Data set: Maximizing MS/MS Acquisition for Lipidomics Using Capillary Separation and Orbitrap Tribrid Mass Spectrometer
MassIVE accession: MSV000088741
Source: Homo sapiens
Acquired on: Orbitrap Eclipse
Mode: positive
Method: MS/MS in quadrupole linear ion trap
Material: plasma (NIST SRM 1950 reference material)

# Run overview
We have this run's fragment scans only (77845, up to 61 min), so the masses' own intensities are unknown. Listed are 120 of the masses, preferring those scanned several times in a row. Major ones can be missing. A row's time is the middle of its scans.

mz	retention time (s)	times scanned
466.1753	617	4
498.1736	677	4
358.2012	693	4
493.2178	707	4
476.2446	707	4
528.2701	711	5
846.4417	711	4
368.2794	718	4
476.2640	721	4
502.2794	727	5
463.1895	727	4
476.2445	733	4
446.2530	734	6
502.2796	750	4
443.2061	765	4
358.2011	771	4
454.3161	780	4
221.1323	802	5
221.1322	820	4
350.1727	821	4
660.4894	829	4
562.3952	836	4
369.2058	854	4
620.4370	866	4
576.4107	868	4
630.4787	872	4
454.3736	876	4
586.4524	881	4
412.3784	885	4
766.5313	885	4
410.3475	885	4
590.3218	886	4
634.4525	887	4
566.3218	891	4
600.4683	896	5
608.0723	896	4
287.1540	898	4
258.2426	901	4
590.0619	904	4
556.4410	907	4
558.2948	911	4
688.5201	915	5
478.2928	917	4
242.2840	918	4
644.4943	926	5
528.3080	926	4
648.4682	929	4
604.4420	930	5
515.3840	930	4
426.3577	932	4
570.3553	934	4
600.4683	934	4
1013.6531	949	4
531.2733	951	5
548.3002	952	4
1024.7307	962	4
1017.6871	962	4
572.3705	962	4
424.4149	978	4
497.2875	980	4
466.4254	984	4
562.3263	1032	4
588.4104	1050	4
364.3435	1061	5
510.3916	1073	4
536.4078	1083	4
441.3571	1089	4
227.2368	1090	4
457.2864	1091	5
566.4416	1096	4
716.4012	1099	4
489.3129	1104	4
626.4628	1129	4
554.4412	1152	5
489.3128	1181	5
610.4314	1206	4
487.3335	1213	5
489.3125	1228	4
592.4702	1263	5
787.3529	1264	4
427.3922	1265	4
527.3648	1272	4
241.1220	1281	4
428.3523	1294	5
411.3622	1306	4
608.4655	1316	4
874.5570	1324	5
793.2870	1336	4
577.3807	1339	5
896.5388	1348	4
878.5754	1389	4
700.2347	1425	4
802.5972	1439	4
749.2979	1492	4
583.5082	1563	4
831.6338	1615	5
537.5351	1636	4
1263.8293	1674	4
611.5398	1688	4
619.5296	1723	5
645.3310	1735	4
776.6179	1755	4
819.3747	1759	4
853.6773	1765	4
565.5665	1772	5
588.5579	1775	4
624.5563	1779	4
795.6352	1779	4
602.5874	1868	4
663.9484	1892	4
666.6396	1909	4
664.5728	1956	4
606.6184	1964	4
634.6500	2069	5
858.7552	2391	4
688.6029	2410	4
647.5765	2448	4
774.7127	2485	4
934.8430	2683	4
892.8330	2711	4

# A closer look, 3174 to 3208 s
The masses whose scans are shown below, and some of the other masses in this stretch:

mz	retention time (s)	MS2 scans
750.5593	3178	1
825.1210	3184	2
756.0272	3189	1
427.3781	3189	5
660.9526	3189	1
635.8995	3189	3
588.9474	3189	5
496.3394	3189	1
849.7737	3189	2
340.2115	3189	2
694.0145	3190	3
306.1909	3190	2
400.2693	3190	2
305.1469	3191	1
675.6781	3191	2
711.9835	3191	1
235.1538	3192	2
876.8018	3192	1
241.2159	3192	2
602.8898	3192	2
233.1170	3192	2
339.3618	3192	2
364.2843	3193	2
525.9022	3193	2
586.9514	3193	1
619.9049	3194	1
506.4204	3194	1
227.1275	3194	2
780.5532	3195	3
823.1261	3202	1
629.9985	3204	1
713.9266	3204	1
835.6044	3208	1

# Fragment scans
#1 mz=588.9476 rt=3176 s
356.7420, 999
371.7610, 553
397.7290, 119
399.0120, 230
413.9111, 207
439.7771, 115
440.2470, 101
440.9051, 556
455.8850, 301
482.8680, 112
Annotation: Reads as inorganic or metal-containing ion.

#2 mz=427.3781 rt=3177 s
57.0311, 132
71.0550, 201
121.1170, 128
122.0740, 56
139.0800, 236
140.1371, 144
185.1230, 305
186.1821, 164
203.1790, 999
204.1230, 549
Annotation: Tentative composition C26H51O4+. Much of the strong signal is not assigned to this ion.

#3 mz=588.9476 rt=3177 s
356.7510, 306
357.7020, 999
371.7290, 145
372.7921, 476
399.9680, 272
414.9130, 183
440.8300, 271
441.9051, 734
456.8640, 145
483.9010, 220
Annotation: Reads as inorganic or metal-containing ion.

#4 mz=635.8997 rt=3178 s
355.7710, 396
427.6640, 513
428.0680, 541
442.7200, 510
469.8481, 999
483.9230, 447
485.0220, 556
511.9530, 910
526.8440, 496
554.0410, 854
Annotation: Reads as inorganic or metal-containing ion.

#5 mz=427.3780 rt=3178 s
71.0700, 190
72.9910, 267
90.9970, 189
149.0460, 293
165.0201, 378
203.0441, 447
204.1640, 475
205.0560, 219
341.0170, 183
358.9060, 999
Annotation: Tentative composition C26H51O4+. A better scan would help confirm this. Much of the strong signal is not assigned to this ion.

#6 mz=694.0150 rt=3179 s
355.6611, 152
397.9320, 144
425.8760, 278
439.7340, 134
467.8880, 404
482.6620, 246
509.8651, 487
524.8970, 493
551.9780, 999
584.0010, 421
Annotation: Reads as inorganic or metal-containing ion.

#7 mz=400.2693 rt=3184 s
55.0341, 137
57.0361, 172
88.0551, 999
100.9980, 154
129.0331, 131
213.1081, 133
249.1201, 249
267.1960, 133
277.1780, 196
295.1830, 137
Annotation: Tentative composition C21H38NO6+. Much of the strong signal is not assigned to this ion.

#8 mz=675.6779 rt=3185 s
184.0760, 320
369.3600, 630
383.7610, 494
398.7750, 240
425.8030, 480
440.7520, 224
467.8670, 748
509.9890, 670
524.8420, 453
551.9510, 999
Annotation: Reads as inorganic or metal-containing ion.

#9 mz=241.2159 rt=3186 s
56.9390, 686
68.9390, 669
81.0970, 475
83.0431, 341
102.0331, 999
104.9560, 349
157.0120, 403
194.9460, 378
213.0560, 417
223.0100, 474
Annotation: No annotation.

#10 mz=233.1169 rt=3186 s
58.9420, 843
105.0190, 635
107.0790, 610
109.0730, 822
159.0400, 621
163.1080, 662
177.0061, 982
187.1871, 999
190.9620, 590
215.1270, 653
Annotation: No confident match or formula.

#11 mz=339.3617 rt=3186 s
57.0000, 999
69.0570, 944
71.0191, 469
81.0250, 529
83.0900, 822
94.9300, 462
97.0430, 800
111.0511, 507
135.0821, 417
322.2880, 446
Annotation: No confident match or formula.

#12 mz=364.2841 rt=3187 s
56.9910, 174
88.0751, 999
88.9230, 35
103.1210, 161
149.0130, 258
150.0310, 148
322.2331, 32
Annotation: Tentative composition C22H38NO3+.
Peak assignments: 150.0310 C8H6O3+• | 88.0751 C4H10NO+

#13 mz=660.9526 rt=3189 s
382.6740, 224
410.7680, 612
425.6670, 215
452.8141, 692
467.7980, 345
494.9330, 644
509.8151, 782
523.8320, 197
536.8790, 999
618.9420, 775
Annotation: Reads as inorganic or metal-containing ion.

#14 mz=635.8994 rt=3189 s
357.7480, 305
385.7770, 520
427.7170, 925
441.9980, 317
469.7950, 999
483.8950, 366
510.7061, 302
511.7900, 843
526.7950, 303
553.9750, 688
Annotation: Reads as inorganic or metal-containing ion.

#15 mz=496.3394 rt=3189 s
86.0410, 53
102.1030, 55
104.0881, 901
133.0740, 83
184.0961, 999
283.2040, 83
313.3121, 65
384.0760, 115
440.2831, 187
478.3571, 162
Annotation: Tentative composition C24H51NO7P+.

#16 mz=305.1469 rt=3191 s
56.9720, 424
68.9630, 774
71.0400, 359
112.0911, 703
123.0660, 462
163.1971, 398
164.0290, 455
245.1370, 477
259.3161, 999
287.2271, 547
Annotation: Tentative composition C14H22N2NaO4+. Another ion of the same compound would help confirm this. Much of the strong signal is not assigned to this ion.

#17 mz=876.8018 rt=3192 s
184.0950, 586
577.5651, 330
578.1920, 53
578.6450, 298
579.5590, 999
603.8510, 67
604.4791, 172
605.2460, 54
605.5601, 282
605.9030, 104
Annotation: Tentative composition C55H106NO6+.

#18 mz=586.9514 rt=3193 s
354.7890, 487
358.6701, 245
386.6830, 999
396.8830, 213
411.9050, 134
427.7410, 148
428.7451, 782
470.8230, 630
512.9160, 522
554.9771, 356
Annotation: Reads as inorganic or metal-containing ion.

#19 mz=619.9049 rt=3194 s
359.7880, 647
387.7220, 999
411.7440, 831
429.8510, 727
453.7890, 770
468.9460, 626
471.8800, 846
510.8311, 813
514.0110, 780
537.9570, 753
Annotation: Reads as inorganic or metal-containing ion.

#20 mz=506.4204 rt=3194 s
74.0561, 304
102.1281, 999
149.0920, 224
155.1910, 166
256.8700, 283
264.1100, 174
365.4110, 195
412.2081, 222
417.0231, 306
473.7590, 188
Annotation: Tentative composition C31H56NO4+.

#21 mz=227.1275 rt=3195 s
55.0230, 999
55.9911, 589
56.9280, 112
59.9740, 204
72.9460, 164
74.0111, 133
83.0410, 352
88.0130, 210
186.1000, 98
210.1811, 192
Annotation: The ion is C12H19O4+. A better scan would help confirm this. Much of the strong signal is not assigned to this ion.

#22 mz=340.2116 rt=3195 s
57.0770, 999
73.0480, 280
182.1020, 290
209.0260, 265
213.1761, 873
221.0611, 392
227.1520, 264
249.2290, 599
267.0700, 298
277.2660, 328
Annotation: No annotation.

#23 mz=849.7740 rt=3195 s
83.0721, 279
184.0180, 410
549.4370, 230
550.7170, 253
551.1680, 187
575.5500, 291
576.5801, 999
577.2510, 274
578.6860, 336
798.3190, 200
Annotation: Tentative composition C53H102NO6+. What was isolated is the M+1 isotope of that ion.

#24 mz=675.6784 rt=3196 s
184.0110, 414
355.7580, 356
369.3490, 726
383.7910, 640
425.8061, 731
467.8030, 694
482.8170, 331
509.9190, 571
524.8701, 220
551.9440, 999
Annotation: Reads as inorganic or metal-containing ion.

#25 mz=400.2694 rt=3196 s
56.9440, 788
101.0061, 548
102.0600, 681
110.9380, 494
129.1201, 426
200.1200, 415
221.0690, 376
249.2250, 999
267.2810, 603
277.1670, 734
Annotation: Tentative composition C21H38NO6+. A better scan would help confirm this. Much of the strong signal is not assigned to this ion.

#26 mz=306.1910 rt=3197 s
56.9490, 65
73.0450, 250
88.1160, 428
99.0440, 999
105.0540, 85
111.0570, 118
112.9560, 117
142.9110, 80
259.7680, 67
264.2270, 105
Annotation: Tentative composition C14H28NO6+.

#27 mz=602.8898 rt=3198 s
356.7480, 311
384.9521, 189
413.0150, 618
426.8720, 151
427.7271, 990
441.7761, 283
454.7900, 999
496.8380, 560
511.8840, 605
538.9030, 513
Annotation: Reads as inorganic or metal-containing ion.

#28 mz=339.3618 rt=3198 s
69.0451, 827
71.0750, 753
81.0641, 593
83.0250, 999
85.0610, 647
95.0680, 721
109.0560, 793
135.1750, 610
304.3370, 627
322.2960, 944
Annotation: Unassigned.

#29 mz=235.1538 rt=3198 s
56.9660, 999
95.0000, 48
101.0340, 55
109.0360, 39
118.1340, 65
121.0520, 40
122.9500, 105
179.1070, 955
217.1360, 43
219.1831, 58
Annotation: Not annotated.

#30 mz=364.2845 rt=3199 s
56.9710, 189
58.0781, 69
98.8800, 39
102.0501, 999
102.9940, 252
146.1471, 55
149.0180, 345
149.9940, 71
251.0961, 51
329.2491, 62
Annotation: Tentative composition C22H38NO3+. Much of the strong signal is not assigned to this ion.

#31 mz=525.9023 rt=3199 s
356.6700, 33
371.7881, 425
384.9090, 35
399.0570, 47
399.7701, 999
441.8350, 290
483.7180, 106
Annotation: Reads as inorganic or metal-containing ion.

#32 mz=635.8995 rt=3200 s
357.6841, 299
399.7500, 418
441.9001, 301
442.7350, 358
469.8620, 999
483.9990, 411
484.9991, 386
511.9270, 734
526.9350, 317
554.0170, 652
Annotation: Reads as inorganic or metal-containing ion.

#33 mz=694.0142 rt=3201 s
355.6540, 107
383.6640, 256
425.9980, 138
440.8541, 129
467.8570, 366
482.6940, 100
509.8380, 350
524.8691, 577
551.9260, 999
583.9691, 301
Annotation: Reads as inorganic or metal-containing ion.

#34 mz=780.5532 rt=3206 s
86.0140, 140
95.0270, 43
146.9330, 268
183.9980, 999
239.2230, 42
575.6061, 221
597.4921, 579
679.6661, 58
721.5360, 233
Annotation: Tentative composition C44H79NO8P+. Much of the strong signal is not assigned to this ion.

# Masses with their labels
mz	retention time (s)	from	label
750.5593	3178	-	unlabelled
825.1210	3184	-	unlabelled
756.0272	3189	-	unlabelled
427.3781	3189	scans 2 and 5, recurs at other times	tentatively C26H51O4+ (the spectrum may be mixed) (perhaps background, or a peak's tail)
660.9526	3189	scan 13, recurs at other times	probably an inorganic or metal-containing ion (perhaps background, or a peak's tail)
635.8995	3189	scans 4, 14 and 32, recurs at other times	probably an inorganic or metal-containing ion (perhaps background, or a peak's tail)
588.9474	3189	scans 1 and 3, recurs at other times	probably an inorganic or metal-containing ion (perhaps background, or a peak's tail)
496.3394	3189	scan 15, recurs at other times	tentatively C24H51NO7P+ (perhaps background, or a peak's tail)
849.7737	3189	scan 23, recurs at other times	perhaps an isotope peak of C53H102NO6+ (perhaps background, or a peak's tail)
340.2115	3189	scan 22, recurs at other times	unlabelled (perhaps background, or a peak's tail)
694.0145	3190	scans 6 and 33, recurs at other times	probably an inorganic or metal-containing ion (perhaps background, or a peak's tail)
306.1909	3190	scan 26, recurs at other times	tentatively C14H28NO6+ (perhaps background, or a peak's tail)
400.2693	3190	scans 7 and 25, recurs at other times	tentatively C21H38NO6+ (the spectrum may be mixed) (perhaps background, or a peak's tail)
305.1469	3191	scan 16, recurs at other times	tentatively C14H22N2NaO4+ (the spectrum may be mixed) (perhaps background, or a peak's tail)
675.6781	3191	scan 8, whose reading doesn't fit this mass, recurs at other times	unlabelled (perhaps background, or a peak's tail)
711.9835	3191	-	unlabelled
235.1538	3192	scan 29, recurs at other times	unlabelled (perhaps background, or a peak's tail)
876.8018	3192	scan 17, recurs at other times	tentatively C55H106NO6+ (perhaps background, or a peak's tail)
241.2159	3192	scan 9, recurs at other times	unlabelled (perhaps background, or a peak's tail)
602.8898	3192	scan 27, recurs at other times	probably an inorganic or metal-containing ion (perhaps background, or a peak's tail)
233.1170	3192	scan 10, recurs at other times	unlabelled (perhaps background, or a peak's tail)
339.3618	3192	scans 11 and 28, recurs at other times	unlabelled (perhaps background, or a peak's tail)
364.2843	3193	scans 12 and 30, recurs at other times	tentatively C22H38NO3+ (perhaps background, or a peak's tail)
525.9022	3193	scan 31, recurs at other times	probably an inorganic or metal-containing ion (perhaps background, or a peak's tail)
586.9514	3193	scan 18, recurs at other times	probably an inorganic or metal-containing ion (perhaps background, or a peak's tail)
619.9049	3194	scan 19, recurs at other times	probably an inorganic or metal-containing ion (perhaps background, or a peak's tail)
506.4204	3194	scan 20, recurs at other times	tentatively C31H56NO4+ (perhaps background, or a peak's tail)
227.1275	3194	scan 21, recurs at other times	probably C12H19O4+ (the spectrum may be mixed) (perhaps background, or a peak's tail)
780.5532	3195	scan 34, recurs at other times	tentatively C44H79NO8P+ (the spectrum may be mixed) (perhaps background, or a peak's tail)
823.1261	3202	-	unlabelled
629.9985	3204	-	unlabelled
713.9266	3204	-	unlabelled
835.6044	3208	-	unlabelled